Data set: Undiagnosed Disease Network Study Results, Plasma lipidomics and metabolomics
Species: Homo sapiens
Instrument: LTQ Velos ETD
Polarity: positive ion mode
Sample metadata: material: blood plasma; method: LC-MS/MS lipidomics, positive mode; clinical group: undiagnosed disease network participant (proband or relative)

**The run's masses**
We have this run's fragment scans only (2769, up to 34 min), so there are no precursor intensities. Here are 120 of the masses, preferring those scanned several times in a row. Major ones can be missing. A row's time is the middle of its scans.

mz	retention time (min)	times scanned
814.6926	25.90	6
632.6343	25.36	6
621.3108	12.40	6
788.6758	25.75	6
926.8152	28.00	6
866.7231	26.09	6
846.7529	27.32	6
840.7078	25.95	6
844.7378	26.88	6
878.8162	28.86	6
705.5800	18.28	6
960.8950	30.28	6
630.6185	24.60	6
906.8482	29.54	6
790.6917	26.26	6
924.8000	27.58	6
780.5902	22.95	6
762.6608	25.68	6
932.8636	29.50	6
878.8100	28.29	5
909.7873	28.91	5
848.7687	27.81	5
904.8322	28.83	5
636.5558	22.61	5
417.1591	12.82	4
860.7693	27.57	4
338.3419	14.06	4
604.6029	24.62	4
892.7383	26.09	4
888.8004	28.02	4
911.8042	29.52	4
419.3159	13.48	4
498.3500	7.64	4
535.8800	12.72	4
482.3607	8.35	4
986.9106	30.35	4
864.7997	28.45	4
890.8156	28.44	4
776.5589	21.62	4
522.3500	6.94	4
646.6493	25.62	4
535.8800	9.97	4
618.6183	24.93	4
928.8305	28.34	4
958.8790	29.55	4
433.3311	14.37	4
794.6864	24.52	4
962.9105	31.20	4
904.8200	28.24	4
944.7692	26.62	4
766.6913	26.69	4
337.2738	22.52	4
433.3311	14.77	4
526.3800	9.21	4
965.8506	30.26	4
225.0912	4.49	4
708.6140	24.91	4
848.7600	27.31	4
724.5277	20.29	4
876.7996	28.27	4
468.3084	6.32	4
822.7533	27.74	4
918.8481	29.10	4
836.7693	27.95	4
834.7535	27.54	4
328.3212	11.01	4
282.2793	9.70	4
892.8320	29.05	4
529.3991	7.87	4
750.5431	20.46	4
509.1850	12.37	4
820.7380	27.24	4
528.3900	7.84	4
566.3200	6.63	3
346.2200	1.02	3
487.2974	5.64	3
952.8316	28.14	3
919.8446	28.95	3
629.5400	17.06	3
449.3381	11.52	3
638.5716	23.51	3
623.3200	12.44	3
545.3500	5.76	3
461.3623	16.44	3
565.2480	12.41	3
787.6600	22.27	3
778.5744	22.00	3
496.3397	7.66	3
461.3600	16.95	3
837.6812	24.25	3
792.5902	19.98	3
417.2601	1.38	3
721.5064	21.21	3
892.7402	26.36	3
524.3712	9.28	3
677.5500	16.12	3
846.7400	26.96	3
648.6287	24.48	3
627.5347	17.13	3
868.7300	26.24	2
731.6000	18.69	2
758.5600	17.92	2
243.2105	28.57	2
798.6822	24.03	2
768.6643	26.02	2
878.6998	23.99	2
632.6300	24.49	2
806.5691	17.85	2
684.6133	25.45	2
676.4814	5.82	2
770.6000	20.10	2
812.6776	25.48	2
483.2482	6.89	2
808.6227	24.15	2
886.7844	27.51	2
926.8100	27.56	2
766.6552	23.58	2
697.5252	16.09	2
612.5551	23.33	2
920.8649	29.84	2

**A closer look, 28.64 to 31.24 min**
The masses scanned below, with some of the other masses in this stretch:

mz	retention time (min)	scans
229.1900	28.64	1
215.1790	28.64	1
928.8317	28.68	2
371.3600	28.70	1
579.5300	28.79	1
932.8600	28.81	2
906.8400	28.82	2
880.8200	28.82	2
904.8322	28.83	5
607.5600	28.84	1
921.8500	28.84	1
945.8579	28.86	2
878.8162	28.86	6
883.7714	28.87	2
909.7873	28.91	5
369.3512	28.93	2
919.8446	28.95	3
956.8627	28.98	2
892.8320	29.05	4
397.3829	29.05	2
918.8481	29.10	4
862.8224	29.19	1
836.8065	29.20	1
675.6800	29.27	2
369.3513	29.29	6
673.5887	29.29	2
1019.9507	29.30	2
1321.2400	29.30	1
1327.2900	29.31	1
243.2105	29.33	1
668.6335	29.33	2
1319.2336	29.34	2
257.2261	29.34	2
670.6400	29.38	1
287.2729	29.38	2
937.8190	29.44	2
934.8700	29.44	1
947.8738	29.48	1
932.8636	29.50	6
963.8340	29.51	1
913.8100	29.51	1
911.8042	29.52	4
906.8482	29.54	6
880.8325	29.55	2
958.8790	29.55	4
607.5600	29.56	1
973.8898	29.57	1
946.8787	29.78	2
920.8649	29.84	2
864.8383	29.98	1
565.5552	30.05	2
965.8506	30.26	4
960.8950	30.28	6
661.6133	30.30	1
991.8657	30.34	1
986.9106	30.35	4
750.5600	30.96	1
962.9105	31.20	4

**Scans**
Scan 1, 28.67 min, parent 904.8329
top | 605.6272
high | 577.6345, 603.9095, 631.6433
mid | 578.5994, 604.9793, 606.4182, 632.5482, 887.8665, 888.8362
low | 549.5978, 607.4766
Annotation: Best ion formula, uncertain: C57H110NO6+.

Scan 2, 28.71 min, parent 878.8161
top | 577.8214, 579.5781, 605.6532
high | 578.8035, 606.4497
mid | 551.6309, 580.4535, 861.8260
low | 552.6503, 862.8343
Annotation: Best ion formula, uncertain: C55H108NO6+.

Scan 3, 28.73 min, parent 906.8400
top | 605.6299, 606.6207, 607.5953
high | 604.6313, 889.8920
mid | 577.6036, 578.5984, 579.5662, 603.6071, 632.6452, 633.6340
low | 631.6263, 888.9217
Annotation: Best ion formula, uncertain: C57H110NO6+. What was isolated is the M+2 isotope of that ion.

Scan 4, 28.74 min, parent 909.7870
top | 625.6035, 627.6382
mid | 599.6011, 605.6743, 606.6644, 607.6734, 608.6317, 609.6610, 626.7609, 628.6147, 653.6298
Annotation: The ion is C57H106NaO6+. A better scan would help confirm this.

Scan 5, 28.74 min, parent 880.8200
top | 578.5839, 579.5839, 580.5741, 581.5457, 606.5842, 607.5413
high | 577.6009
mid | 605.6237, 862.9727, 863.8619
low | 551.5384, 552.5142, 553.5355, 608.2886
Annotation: Best ion formula, uncertain: C55H108NO6+. What was isolated is the M+2 isotope of that ion.

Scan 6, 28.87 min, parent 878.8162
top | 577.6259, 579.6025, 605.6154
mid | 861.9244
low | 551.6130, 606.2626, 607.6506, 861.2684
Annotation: Best ion formula, uncertain: C55H108NO6+.

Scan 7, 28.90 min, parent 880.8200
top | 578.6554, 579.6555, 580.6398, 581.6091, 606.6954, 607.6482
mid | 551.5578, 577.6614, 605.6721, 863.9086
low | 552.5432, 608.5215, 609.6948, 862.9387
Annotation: Best ion formula, uncertain: C55H108NO6+. What was isolated is the M+2 isotope of that ion.

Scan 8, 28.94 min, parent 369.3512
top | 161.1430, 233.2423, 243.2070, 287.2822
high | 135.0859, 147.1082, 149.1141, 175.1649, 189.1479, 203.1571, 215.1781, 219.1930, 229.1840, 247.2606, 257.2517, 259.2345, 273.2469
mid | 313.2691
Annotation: The ion is C27H45+. A better scan would help confirm this. Much of the strong signal is not assigned to this ion.

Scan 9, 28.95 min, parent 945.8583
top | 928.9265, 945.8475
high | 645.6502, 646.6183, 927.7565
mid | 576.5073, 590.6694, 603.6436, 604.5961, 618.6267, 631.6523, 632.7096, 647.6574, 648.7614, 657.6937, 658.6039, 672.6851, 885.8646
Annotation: Best ion formula, uncertain: C59H113N2O6+. Another ion of the same compound would help confirm this.

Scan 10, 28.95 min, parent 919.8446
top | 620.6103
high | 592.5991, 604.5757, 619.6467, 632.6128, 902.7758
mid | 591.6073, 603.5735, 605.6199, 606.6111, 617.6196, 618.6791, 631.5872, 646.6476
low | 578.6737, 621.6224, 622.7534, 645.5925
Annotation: Best ion formula, uncertain: C57H111N2O6+. Another ion of the same compound would help confirm this. (p = 0.60).
Assigned peaks: 591.6073 = C40H79O2+ | 603.5735 = C40H75O3+ | 631.5872 = C38H79O6+ | 646.6476 = C43H84NO2+

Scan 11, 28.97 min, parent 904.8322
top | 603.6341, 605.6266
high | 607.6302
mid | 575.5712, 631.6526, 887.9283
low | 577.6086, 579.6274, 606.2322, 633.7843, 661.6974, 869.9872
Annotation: The ion is C57H110NO6+. A better scan would help confirm this.

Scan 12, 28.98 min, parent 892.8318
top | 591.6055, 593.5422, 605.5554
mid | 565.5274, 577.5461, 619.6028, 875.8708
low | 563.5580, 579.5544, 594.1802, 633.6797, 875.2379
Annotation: The ion is C56H110NO6+. A better scan would help confirm this.

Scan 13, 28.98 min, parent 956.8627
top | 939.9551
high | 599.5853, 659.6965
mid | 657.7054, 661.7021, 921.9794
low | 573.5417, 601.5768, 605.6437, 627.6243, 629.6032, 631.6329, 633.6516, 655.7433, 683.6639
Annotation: Best ion formula, uncertain: C61H114NO6+.

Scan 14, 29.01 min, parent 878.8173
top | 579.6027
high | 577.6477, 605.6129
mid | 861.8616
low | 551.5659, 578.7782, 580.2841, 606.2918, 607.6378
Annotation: The ion is C55H108NO6+. A better scan would help confirm this.

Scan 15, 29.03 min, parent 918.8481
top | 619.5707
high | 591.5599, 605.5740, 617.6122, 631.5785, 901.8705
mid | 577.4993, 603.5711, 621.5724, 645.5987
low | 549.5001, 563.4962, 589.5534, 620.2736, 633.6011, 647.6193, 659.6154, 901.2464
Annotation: Best ion formula, uncertain: C58H112NO6+.

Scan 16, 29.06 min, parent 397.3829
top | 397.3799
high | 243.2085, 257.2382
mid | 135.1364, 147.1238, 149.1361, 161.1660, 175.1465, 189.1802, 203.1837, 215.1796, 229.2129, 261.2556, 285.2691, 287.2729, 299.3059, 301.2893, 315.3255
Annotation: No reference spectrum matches. Formula: undetermined. Small ions: 147.1238 C5H15N4O+.

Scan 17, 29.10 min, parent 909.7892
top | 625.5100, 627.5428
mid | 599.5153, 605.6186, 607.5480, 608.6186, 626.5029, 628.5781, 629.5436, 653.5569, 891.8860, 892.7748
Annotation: Best ion formula, uncertain: C59H105O6+.

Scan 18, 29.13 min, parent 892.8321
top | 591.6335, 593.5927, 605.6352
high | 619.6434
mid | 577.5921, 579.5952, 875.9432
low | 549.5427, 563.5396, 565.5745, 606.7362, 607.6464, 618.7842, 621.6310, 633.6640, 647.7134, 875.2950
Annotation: Best ion formula, uncertain: C56H110NO6+.

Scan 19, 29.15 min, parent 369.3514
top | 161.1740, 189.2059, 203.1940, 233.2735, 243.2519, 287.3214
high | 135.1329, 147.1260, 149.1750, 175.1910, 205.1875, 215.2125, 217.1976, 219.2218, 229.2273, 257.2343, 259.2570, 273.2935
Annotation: Best ion formula, uncertain: C27H45+. A better scan would help confirm this. Much of the strong signal is not assigned to this ion.

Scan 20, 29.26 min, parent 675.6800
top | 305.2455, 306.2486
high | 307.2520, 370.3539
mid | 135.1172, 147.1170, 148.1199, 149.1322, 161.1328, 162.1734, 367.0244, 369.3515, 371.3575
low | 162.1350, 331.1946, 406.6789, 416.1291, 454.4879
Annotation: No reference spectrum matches. Formula: undetermined. Small ions: 161.1328 C12H17+, 149.1322 C11H17+, 147.1170 C11H15+, 135.1172 C10H15+.

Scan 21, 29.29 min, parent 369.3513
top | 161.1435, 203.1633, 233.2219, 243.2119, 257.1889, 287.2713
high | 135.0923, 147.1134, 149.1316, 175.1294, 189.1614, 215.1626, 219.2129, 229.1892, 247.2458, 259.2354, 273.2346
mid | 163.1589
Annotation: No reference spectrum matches. Formula: undetermined. Small ions: 135.0923 C8H11N2+.

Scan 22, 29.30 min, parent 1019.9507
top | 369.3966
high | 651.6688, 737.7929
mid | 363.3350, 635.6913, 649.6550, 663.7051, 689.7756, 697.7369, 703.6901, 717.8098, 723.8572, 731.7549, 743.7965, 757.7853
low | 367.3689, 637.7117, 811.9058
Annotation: Best ion formula, uncertain: C72H123O2+. A better scan would help confirm this. Much of the strong signal is not assigned to this ion.

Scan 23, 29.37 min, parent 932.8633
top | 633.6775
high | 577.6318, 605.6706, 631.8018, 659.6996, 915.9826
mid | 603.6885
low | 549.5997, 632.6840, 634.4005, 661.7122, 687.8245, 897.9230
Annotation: Best ion formula, uncertain: C59H114NO6+.

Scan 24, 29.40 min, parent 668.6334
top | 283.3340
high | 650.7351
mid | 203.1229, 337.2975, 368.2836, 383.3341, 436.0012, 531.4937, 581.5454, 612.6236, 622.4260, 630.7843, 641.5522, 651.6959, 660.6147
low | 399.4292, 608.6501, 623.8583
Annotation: Best ion formula, uncertain: C45H82NO2+. A better scan would help confirm this.

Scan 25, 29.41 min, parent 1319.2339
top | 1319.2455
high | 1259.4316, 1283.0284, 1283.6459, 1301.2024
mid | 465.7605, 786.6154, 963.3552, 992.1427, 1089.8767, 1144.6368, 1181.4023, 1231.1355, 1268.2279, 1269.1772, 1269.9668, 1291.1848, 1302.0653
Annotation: Best ion formula, uncertain: C90H160NO4+. Another ion of the same compound would help confirm this. Much of the strong signal is not assigned to this ion.

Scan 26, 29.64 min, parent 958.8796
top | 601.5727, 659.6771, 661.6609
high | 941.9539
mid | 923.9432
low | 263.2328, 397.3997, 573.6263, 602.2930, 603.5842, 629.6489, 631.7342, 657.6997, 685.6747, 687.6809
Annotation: Best ion formula, uncertain: C61H116NO6+.

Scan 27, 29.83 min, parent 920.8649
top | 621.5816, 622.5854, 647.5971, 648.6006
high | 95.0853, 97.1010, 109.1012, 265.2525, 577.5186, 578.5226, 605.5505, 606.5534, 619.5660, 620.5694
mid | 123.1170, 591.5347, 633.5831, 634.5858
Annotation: [M+NH4]+ of TG 55:1, C58H110O6 (rule-based lipid annotation).
Assigned peaks: 95.0853 = C7H11+ | 97.1010 = C7H13+ | 109.1012 = C8H13+ | 123.1170 = C9H15+ | 265.2525 = C18H33O+ | 577.5186 = C37H69O4+ | 591.5347 = C38H71O4+ | 605.5505 = C39H73O4+ | 619.5660 = C40H75O4+ | 621.5816 = C40H77O4+ | 633.5831 = C41H77O4+ | 647.5971 = C42H79O4+

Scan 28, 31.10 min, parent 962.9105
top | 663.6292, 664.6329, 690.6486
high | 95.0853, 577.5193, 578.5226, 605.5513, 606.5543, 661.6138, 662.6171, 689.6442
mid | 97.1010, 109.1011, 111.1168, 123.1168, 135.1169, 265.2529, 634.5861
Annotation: triacylglycerol; TG 58:1; C61H116O6; [M+NH4]+.
Assigned peaks: 95.0853 = C7H11+ | 97.1010 = C7H13+ | 109.1011 = C8H13+ | 111.1168 = C8H15+ | 123.1168 = C9H15+ | 135.1169 = C10H15+ | 265.2529 = C18H33O+ | 577.5193 = C37H69O4+ | 605.5513 = C39H73O4+ | 661.6138 = C43H81O4+ | 663.6292 = C43H83O4+ | 689.6442 = C45H85O4+

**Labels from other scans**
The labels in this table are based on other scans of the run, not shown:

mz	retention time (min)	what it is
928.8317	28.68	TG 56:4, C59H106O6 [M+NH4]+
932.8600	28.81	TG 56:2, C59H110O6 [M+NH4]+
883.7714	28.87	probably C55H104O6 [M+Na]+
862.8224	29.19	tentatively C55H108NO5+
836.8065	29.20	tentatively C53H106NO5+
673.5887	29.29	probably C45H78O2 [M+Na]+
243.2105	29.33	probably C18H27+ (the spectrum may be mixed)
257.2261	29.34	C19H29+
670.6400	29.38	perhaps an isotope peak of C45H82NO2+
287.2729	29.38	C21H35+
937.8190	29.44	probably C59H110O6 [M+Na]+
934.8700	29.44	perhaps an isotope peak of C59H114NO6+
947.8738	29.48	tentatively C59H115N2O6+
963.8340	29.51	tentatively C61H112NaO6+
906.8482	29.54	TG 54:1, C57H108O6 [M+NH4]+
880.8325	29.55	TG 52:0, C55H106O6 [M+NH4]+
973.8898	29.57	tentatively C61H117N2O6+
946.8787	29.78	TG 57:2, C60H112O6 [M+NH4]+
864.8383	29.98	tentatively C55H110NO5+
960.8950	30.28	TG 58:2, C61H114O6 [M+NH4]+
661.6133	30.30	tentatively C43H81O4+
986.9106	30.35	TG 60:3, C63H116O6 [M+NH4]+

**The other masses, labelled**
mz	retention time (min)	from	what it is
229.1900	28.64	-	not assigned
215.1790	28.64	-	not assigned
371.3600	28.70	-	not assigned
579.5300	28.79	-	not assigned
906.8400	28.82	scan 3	perhaps an isotope peak of C57H110NO6+
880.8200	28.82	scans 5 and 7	perhaps an isotope peak of C55H108NO6+
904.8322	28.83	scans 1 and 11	tentatively C57H110NO6+
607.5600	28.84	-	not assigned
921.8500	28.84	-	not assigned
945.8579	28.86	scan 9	tentatively C59H113N2O6+
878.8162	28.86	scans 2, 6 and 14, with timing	probably [M+NH4]+ of the molecule that gives 883.7714 (C55H104O6)
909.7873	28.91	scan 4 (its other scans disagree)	probably C57H106NaO6+
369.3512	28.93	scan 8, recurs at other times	probably C27H45+ (the spectrum may be mixed) (perhaps background, or a peak's tail)
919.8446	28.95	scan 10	tentatively C57H111N2O6+
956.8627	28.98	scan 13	tentatively C61H114NO6+
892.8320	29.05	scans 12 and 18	probably C56H110NO6+
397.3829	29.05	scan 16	not assigned
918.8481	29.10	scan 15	tentatively C58H112NO6+
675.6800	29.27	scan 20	not assigned
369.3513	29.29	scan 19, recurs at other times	tentatively C27H45+ (the spectrum may be mixed) (perhaps background, or a peak's tail)
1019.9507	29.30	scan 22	tentatively C72H123O2+ (the spectrum may be mixed)
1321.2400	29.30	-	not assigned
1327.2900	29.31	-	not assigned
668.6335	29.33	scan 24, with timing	probably [M+NH4]+ of the molecule that gives 673.5887 (C45H78O2)
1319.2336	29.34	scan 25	tentatively C90H160NO4+ (the spectrum may be mixed)
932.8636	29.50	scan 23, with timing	probably [M+NH4]+ of the molecule that gives 937.8190 (C59H110O6)
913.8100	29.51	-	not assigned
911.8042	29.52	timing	probably [M+Na]+ of the molecule that gives 906.8482 (TG 54:1)
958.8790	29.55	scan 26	tentatively C61H116NO6+
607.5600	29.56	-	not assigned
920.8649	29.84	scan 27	TG 55:1, C58H110O6 [M+NH4]+
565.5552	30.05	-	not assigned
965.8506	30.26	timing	probably [M+Na]+ of the molecule that gives 960.8950 (TG 58:2)
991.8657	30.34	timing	probably [M+Na]+ of the molecule that gives 986.9106 (TG 60:3)
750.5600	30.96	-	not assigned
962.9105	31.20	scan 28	TG 58:1, C61H116O6 [M+NH4]+

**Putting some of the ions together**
- At 28.87 min, 2 masses probably come from one molecule, C55H104O6: 883.7714 [M+Na]+ and 878.8162 [M+NH4]+.
- At 29.29 min, 2 masses probably come from one molecule, C45H78O2: 673.5887 [M+Na]+ and 668.6335 [M+NH4]+.
- At 29.44 min, 2 masses probably come from one molecule, C59H110O6: 937.8190 [M+Na]+ and 932.8636 [M+NH4]+.
- At 29.54 min, 2 masses probably come from one molecule, TG 54:1 (C57H108O6): 906.8482 [M+NH4]+ and 911.8042 [M+Na]+.
- At 30.28 min, 2 masses probably come from one molecule, TG 58:2 (C61H114O6): 960.8950 [M+NH4]+ and 965.8506 [M+Na]+.
- At 30.35 min, 2 masses probably come from one molecule, TG 60:3 (C63H116O6): 986.9106 [M+NH4]+ and 991.8657 [M+Na]+.